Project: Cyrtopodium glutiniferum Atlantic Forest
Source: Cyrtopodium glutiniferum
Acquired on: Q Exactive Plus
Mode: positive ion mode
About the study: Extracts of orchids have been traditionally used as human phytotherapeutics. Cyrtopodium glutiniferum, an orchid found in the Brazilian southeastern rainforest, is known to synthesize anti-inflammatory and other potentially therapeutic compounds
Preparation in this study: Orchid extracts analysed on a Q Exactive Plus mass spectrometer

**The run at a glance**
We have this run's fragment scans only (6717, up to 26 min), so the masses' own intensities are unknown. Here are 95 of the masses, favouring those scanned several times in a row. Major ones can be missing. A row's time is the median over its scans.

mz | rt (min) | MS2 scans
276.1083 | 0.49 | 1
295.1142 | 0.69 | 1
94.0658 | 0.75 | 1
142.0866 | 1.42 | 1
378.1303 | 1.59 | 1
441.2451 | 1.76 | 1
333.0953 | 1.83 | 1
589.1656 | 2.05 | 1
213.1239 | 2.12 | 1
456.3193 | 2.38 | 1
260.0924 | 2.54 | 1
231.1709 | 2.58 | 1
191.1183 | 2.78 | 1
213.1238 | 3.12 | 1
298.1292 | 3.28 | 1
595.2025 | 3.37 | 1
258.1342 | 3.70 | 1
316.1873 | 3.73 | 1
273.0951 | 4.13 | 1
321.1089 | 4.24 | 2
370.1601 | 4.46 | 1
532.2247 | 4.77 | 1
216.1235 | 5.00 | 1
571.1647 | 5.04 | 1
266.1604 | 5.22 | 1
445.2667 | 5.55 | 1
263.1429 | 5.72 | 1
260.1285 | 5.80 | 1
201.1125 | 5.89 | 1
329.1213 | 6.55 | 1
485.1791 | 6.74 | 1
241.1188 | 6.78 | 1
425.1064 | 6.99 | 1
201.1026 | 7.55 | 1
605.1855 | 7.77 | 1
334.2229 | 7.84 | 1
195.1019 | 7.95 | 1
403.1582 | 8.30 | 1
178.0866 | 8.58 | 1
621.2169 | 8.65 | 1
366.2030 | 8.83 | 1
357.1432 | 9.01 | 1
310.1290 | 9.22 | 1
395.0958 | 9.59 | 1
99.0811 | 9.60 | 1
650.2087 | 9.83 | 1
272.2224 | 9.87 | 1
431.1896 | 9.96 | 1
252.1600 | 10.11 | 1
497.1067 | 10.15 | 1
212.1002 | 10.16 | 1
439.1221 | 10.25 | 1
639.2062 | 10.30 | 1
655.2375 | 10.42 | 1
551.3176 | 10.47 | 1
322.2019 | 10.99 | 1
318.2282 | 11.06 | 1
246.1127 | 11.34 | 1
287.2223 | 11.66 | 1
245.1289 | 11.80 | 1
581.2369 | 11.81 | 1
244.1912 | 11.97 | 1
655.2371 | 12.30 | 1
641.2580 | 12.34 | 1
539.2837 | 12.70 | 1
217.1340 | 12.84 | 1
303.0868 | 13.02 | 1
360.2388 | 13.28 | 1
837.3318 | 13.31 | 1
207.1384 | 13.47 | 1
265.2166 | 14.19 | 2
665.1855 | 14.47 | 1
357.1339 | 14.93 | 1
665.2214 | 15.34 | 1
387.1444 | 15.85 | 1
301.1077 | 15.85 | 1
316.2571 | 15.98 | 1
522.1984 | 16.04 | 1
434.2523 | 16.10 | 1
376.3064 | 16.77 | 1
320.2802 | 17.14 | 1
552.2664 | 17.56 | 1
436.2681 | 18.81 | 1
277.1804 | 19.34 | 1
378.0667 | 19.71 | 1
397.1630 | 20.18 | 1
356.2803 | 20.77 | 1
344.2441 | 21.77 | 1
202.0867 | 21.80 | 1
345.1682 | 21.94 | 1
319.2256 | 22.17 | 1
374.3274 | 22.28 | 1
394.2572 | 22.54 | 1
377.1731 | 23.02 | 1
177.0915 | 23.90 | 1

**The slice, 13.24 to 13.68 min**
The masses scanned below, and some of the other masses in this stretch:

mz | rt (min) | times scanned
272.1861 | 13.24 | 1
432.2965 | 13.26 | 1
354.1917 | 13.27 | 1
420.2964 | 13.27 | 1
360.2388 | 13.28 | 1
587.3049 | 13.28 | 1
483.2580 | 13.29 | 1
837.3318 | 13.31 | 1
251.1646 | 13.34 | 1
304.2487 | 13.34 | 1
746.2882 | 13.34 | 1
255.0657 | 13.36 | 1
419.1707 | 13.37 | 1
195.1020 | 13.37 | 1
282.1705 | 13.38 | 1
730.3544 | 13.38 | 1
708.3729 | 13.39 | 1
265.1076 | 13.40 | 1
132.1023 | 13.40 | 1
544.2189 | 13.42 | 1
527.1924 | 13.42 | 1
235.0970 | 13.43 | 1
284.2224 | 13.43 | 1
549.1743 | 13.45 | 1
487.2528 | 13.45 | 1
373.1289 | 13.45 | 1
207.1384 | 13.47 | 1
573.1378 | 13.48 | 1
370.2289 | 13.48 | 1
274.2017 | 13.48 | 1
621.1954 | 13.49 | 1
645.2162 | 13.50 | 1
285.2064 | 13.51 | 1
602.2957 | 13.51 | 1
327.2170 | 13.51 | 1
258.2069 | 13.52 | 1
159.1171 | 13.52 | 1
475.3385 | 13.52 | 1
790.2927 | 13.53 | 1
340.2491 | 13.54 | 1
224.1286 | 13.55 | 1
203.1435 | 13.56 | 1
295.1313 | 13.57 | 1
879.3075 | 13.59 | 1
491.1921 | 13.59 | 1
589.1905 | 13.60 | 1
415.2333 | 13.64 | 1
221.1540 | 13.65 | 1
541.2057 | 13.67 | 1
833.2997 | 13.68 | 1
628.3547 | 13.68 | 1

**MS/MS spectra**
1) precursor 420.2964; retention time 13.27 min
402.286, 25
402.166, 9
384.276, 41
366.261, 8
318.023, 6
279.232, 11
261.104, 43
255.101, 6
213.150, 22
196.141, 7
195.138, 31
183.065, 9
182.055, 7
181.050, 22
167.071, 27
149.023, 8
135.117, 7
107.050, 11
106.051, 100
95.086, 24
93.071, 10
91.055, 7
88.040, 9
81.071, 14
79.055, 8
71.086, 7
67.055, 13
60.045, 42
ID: Likely formula C21H41NO7 ([M+H]+, ion C21H42NO7+). Confidence 0.95.
Assigned peaks: 60.045 C2H6NO+; 67.055 C5H7+; 71.086 C5H11+; 79.055 C6H7+; 81.071 C6H9+; 88.040 C3H6NO2+; 91.055 C7H7+; 93.071 C7H9+; 95.086 C7H11+; 106.051 C3H8NO3+; 107.050 C7H7O+; 135.117 C10H15+; 149.023 C8H5O3+; 167.071 C9H11O3+; 181.050 C9H9O4+; 183.065 C9H11O4+; 195.138 C12H19O2+; 213.150 C12H21O3+; 384.276 C21H38NO5+ (2 H2O lost)

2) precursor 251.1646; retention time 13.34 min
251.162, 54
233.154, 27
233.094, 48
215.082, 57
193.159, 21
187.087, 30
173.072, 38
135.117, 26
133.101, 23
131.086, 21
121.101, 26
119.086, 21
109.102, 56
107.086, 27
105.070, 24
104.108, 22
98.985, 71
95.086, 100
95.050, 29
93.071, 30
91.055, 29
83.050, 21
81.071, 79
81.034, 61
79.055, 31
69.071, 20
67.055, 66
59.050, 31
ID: Mass differences fit H2O to 233.154. Fragments with one fitting formula: 131.086 C10H11+, 121.101 C9H13+, 119.086 C9H11+, 109.102 C8H13+, 107.086 C8H11+, 105.070 C8H9+, 104.108 C5H14NO+, 95.086 C7H11+, 95.050 C6H7O+, 93.071 C7H9+, 91.055 C7H7+, 83.050 C5H7O+, 81.071 C6H9+, 81.034 C5H5O+, 79.055 C6H7+, 69.071 C5H9+, 67.055 C5H7+.

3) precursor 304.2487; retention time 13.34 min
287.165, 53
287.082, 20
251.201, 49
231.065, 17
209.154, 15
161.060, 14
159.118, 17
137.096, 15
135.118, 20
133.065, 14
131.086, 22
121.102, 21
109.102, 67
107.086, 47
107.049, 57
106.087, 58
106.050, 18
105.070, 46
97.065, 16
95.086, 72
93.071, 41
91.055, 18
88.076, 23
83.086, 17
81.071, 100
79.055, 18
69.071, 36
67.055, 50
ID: Composition C16H34NO4+; not identified further. Confidence 0.99.
Assigned peaks: 67.055 C5H7+; 69.071 C5H9+; 79.055 C6H7+; 81.071 C6H9+; 83.086 C6H11+; 88.076 C4H10NO+; 91.055 C7H7+; 93.071 C7H9+; 95.086 C7H11+; 97.065 C6H9O+; 105.070 C8H9+; 106.050 C3H8NO3+; 106.087 C4H12NO2+; 107.049 C7H7O+; 107.086 C8H11+; 109.102 C8H13+; 121.102 C9H13+; 131.086 C10H11+; 133.065 C9H9O+; 135.118 C10H15+; 137.096 C9H13O+; 159.118 C12H15+; 251.201 C16H27O2+ (2 H2O + NH3 lost)

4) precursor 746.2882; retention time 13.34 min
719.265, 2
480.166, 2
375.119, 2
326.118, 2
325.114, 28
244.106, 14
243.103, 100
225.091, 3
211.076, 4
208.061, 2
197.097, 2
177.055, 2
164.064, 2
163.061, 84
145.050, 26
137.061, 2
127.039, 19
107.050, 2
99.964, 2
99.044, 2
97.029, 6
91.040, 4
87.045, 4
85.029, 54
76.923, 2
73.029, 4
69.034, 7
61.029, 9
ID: Likely formula C33H44O18 ([M+NH4]+, ion C33H48NO18+). Confidence 0.99.
Assigned peaks: 61.029 C2H5O2+; 69.034 C4H5O+; 85.029 C4H5O2+; 97.029 C5H5O2+; 127.039 C6H7O3+; 145.050 C6H9O4+; 163.061 C6H11O5+; 243.103 C15H15O3+; 325.114 C12H21O10+

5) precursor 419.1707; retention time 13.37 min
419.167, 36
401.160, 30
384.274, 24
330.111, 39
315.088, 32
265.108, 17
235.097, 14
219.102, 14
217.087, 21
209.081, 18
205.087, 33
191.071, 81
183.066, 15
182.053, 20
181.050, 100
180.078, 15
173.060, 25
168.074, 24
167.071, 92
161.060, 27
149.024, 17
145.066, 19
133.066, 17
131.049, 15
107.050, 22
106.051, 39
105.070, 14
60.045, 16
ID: syringaresinol, COc1cc(C2OCC3C(c4cc(OC)c(O)c(OC)c4)OCC23)cc(OC)c1O or a close isomer (C22H26O8, [M+H]+). Confidence 0.91.
Possible structures for C22H26O8 [M+H]+ (probability): syringaresinol, COc1cc(C2OCC3C(c4cc(OC)c(O)c(OC)c4)OCC23)cc(OC)c1O, p=0.25; other, p=0.75
Assigned peaks: 105.070 C8H9+; 107.050 C7H7O+; 131.049 C9H7O+; 133.066 C9H9O+; 145.066 C10H9O+; 149.024 C8H5O3+; 161.060 C10H9O2+; 167.071 C9H11O3+; 173.060 C11H9O2+; 180.078 C10H12O3+•; 181.050 C9H9O4+; 183.066 C9H11O4+; 191.071 C11H11O3+; 205.087 C12H13O3+; 209.081 C11H13O4+; 217.087 C13H13O3+; 219.102 C13H15O3+; 235.097 C13H15O4+; 265.108 C14H17O5+; 315.088 C17H15O6+; 330.111 C18H18O6+•

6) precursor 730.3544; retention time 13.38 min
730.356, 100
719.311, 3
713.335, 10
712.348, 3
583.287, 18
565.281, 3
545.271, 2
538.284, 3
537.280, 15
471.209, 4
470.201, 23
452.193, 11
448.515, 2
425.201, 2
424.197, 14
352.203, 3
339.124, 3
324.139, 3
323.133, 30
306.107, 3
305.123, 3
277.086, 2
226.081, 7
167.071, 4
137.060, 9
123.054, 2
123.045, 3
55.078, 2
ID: Level 4: C39H45F2N7O5 | [M+H]+.
Assigned peaks: 123.045 C7H7O2+; 137.060 C8H9O2+; 167.071 C9H11O3+; 305.123 C15H15F2N4O+; 306.107 C15H14F2N3O2+; 424.197 C23H24F2N5O+; 470.201 C27H25FN5O2+; 712.348 C39H44F2N7O4+ (H2O lost); 730.356 C39H46F2N7O5+ (precursor)

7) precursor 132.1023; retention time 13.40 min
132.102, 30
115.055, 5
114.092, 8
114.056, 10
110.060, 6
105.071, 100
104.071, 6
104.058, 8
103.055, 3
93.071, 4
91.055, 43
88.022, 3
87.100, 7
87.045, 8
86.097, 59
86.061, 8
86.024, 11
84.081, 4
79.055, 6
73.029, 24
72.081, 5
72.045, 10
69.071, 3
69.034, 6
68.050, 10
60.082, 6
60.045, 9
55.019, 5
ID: Likely formula C6H13NO2 ([M+H]+, ion C6H14NO2+). Much of the strong signal is not assigned to this ion.

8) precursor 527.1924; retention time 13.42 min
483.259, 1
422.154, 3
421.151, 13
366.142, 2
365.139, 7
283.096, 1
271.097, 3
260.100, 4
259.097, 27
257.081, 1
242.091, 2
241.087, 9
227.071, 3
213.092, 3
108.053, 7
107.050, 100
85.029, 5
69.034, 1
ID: Likely formula C28H30O10 ([M+H]+, ion C28H31O10+). Confidence 0.99. Class: Stilbenes.
Assigned peaks: 85.029 C4H5O2+; 107.050 C7H7O+; 241.087 C15H13O3+; 259.097 C15H15O4+; 365.139 C22H21O5+; 421.151 C21H25O9+

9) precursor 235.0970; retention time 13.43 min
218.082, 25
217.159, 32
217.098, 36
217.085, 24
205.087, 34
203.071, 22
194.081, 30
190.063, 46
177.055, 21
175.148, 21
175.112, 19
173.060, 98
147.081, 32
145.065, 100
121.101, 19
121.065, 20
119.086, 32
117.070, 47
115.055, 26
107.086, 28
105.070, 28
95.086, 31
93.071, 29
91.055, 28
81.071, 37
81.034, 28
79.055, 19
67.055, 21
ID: Composition C13H15O4+; not identified further. Confidence 0.99.
Assigned peaks: 67.055 C5H7+; 79.055 C6H7+; 81.034 C5H5O+; 81.071 C6H9+; 91.055 C7H7+; 93.071 C7H9+; 95.086 C7H11+; 105.070 C8H9+; 107.086 C8H11+; 115.055 C9H7+; 117.070 C9H9+; 119.086 C9H11+; 121.065 C8H9O+; 121.101 C9H13+; 145.065 C10H9O+ (C3H6O3 lost); 147.081 C10H11O+ (C3H4O3 lost); 173.060 C11H9O2+ (C2H6O2 lost); 177.055 C10H9O3+ (C3H6O lost); 190.063 C11H10O3+•; 203.071 C12H11O3+ (CH4O lost); 205.087 C12H13O3+ (CH2O lost)

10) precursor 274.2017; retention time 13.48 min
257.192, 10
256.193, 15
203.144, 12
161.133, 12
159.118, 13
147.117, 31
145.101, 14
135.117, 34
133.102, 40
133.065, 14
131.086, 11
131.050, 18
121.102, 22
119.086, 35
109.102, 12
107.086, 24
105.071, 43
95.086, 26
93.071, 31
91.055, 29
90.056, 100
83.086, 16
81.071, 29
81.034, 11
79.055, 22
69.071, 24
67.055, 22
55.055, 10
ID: Composition C14H28NO4+; not identified further. Confidence 0.99.
Assigned peaks: 55.055 C4H7+; 67.055 C5H7+; 69.071 C5H9+; 79.055 C6H7+; 81.034 C5H5O+; 81.071 C6H9+; 83.086 C6H11+; 90.056 C3H8NO2+; 91.055 C7H7+; 93.071 C7H9+; 95.086 C7H11+; 105.071 C8H9+; 107.086 C8H11+; 109.102 C8H13+; 119.086 C9H11+; 121.102 C9H13+; 131.050 C9H7O+; 131.086 C10H11+; 133.065 C9H9O+; 133.102 C10H13+; 135.117 C10H15+; 145.101 C11H13+; 147.117 C11H15+; 159.118 C12H15+; 161.133 C12H17+; 203.144 C14H19O+; 256.193 C14H26NO3+ (H2O lost)

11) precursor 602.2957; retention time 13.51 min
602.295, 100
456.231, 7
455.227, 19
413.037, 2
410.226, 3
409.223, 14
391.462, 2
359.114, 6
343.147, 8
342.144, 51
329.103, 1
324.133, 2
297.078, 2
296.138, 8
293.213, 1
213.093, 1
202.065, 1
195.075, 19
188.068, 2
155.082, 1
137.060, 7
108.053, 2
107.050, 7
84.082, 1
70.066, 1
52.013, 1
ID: Likely formula C31H41N5O6 ([M+Na]+, ion C31H41N5NaO6+). Confidence 0.99.
Assigned peaks: 107.050 C7H7O+; 137.060 C8H9O2+; 195.075 C7H12N2NaO3+; 296.138 C15H19N3NaO2+; 359.114 C18H16N4NaO3+; 409.223 C21H30N4NaO3+; 602.295 C31H41N5NaO6+ (precursor)

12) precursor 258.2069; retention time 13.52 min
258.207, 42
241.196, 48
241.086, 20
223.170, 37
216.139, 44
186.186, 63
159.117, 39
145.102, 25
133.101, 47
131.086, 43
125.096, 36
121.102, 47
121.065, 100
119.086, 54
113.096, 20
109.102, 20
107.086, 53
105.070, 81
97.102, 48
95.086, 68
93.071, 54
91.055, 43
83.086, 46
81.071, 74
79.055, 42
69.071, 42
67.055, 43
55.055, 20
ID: Composition C14H28NO3+; not identified further. Confidence 0.99.
Assigned peaks: 55.055 C4H7+; 67.055 C5H7+; 69.071 C5H9+; 79.055 C6H7+; 81.071 C6H9+; 83.086 C6H11+; 91.055 C7H7+; 93.071 C7H9+; 95.086 C7H11+; 97.102 C7H13+; 105.070 C8H9+; 107.086 C8H11+; 109.102 C8H13+; 113.096 C7H13O+; 119.086 C9H11+; 121.065 C8H9O+; 121.102 C9H13+; 125.096 C8H13O+; 131.086 C10H11+; 133.101 C10H13+; 145.102 C11H13+; 159.117 C12H15+; 186.186 C11H24NO+ (C3H4O2 lost); 258.207 C14H28NO3+ (precursor)

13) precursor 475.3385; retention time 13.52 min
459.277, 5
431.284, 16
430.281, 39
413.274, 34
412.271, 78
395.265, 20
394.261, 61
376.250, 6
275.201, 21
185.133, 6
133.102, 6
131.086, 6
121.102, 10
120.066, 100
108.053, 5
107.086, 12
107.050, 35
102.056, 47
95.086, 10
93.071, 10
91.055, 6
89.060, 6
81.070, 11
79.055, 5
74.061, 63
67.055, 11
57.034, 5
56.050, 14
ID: Likely formula C24H43NO7 ([M+NH4]+, ion C24H47N2O7+). Confidence 0.94.
Assigned peaks: 56.050 C3H6N+; 57.034 C3H5O+; 67.055 C5H7+; 74.061 C3H8NO+; 79.055 C6H7+; 81.070 C6H9+; 91.055 C7H7+; 93.071 C7H9+; 95.086 C7H11+; 102.056 C4H8NO2+; 107.050 C7H7O+; 107.086 C8H11+; 120.066 C4H10NO3+; 121.102 C9H13+; 131.086 C10H11+; 133.102 C10H13+; 185.133 C14H17+; 376.250 C22H34NO4+; 394.261 C22H36NO5+; 412.271 C22H38NO6+; 430.281 C22H40NO7+ (C2H7N lost)

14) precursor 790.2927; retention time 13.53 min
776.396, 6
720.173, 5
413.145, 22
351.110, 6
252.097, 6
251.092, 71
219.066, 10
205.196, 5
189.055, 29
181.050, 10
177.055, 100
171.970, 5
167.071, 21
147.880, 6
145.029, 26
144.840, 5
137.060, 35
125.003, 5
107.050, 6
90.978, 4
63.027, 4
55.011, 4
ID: Composition C38H48NO17+; not identified further. Confidence 0.96.
Assigned peaks: 107.050 C7H7O+; 137.060 C8H9O2+; 145.029 C9H5O2+; 167.071 C9H11O3+; 177.055 C10H9O3+; 181.050 C9H9O4+; 189.055 C11H9O3+; 205.196 C15H25+; 219.066 C12H11O4+; 251.092 C13H15O5+; 351.110 C17H19O8+; 413.145 C29H19NO2+•

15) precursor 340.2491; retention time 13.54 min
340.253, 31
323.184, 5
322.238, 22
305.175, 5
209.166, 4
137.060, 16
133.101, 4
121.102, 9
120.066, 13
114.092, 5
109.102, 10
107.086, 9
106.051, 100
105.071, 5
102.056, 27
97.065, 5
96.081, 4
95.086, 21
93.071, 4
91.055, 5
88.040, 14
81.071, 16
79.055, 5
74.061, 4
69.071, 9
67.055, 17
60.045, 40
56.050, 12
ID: Likely formula C19H33NO4 ([M+H]+, ion C19H34NO4+). Confidence 0.95.
Assigned peaks: 56.050 C3H6N+; 60.045 C2H6NO+; 67.055 C5H7+; 69.071 C5H9+; 74.061 C3H8NO+; 79.055 C6H7+; 81.071 C6H9+; 88.040 C3H6NO2+; 91.055 C7H7+; 93.071 C7H9+; 95.086 C7H11+; 96.081 C6H10N+; 97.065 C6H9O+; 102.056 C4H8NO2+; 105.071 C8H9+; 106.051 C3H8NO3+; 107.086 C8H11+; 109.102 C8H13+; 114.092 C6H12NO+; 120.066 C4H10NO3+; 121.102 C9H13+; 133.101 C10H13+; 137.060 C8H9O2+; 340.253 C19H34NO4+ (precursor)

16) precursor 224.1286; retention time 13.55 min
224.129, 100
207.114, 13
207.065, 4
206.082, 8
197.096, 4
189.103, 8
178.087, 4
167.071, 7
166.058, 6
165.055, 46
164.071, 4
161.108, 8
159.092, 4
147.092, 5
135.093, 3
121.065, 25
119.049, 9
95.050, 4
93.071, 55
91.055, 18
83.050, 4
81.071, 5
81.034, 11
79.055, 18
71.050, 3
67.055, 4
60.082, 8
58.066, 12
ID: Composition C12H18NO3+; not identified further. Confidence 1.00.
Possible structures for C12H18NO3 [M]+ (probability): tyrosine betaine, C[N+](C)(C)C(Cc1ccc(O)cc1)C(=O)O, p=0.10; C[N+](C)(C)CC(OC(=O)O)c1ccccc1 (in silico), p=0.05; other, p=0.85
Assigned peaks: 58.066 C3H8N+; 60.082 C3H10N+; 67.055 C5H7+; 71.050 C4H7O+; 79.055 C6H7+; 81.034 C5H5O+; 81.071 C6H9+; 83.050 C5H7O+; 91.055 C7H7+; 93.071 C7H9+; 95.050 C6H7O+; 119.049 C8H7O+; 121.065 C8H9O+; 164.071 C9H10NO2+ (C3H8O lost); 165.055 C9H9O3+ (C3H9N lost); 167.071 C9H11O3+ (C3H7N lost); 178.087 C10H12NO2+ (C2H6O lost); 224.129 C12H18NO3+ (precursor)

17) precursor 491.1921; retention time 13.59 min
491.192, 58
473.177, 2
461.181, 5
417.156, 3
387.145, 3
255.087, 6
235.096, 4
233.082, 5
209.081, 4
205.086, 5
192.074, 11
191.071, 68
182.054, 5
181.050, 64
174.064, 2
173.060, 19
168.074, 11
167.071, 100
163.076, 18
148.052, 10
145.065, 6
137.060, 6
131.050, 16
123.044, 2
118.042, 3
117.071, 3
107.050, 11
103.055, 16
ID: Composition C25H31O10+; not identified further. Confidence 0.96.
Assigned peaks: 103.055 C8H7+; 107.050 C7H7O+; 131.050 C9H7O+; 137.060 C8H9O2+; 145.065 C10H9O+; 163.076 C10H11O2+; 167.071 C9H11O3+; 173.060 C11H9O2+; 181.050 C9H9O4+; 191.071 C11H11O3+; 205.086 C12H13O3+; 209.081 C11H13O4+; 233.082 C13H13O4+; 255.087 C12H15O6+; 491.192 C25H31O10+ (precursor)

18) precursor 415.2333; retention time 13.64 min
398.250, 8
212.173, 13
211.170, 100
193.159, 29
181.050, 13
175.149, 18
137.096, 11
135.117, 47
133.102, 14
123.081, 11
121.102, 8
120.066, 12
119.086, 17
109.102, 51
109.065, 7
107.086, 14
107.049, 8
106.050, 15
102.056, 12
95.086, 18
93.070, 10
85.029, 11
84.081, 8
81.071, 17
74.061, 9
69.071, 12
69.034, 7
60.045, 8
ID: Likely formula C21H34O8 ([M+H]+, ion C21H35O8+). Confidence 0.99.
Assigned peaks: 69.034 C4H5O+; 69.071 C5H9+; 81.071 C6H9+; 85.029 C4H5O2+; 93.070 C7H9+; 95.086 C7H11+; 107.049 C7H7O+; 107.086 C8H11+; 109.065 C7H9O+; 109.102 C8H13+; 119.086 C9H11+; 121.102 C9H13+; 123.081 C8H11O+; 133.102 C10H13+; 135.117 C10H15+; 137.096 C9H13O+; 175.149 C13H19+; 181.050 C9H9O4+; 193.159 C13H21O+; 211.170 C13H23O2+

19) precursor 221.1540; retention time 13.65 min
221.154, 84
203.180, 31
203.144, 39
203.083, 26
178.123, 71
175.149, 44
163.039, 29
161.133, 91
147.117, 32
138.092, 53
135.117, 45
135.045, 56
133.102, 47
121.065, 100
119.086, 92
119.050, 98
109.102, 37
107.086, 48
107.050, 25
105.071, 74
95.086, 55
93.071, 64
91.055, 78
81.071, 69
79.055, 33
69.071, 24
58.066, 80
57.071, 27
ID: Composition C14H21O2+; not identified further. Confidence 0.99.
Assigned peaks: 57.071 C4H9+; 69.071 C5H9+; 79.055 C6H7+; 81.071 C6H9+; 91.055 C7H7+; 93.071 C7H9+; 95.086 C7H11+; 105.071 C8H9+; 107.050 C7H7O+; 107.086 C8H11+; 109.102 C8H13+; 119.050 C8H7O+; 119.086 C9H11+; 121.065 C8H9O+; 133.102 C10H13+ (C4H8O2 lost); 135.045 C8H7O2+ (C6H14 lost); 135.117 C10H15+ (C4H6O2 lost); 147.117 C11H15+ (C3H6O2 lost); 161.133 C12H17+ (C2H4O2 lost); 175.149 C13H19+ (CH2O2 lost); 203.144 C14H19O+ (H2O lost); 221.154 C14H21O2+ (precursor)

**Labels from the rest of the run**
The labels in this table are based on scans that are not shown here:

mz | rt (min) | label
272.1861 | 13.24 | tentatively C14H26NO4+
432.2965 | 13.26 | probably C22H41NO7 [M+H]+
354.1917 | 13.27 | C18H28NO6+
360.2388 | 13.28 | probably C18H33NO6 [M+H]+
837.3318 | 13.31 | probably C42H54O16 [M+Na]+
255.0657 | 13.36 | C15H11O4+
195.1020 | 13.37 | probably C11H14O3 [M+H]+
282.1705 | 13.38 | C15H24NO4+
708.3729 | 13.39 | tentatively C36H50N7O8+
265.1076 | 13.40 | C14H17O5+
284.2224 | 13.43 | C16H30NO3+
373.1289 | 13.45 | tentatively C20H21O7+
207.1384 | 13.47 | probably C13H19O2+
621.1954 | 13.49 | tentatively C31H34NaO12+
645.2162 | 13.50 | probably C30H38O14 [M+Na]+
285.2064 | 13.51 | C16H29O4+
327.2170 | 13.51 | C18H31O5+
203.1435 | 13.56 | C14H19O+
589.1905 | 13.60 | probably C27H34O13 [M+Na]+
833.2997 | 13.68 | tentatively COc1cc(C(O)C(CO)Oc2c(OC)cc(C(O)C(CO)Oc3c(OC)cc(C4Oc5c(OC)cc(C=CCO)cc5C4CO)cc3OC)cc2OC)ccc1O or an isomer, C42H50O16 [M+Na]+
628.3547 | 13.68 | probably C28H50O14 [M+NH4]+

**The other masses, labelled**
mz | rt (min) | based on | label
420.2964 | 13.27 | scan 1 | probably C21H41NO7 [M+H]+
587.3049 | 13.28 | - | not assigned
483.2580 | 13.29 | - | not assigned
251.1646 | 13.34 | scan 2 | not assigned
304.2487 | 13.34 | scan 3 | C16H34NO4+
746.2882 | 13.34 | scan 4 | probably C33H44O18 [M+NH4]+
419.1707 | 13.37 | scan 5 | syringaresinol or an isomer, C22H26O8 [M+H]+
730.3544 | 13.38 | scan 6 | probably C39H45F2N7O5 [M+H]+
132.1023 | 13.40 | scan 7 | probably C6H13NO2 [M+H]+ (the spectrum may be mixed)
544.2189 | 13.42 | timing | probably [M+NH4]+ of the molecule that gives 527.1924 (C28H30O10)
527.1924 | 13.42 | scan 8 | probably C28H30O10 [M+H]+
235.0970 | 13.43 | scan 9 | C13H15O4+
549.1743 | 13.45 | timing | probably [M+Na]+ of the molecule that gives 527.1924 (C28H30O10)
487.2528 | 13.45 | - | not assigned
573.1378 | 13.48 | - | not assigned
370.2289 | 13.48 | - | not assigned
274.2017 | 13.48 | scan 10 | C14H28NO4+
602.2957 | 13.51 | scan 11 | probably C31H41N5O6 [M+Na]+
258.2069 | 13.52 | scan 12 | C14H28NO3+
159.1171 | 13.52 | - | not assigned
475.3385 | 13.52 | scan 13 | probably C24H43NO7 [M+NH4]+
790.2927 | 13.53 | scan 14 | C38H48NO17+
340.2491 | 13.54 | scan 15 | probably C19H33NO4 [M+H]+
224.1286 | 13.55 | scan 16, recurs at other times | C12H18NO3+ (perhaps background, or a peak's tail)
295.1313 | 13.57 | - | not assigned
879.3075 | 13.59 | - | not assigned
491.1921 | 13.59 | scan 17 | C25H31O10+
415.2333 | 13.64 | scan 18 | probably C21H34O8 [M+H]+
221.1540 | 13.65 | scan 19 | C14H21O2+
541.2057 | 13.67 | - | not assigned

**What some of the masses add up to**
- At 13.42 min, 3 masses probably come from one molecule, C28H30O10: 527.1924 [M+H]+, 549.1743 [M+Na]+ and 544.2189 [M+NH4]+.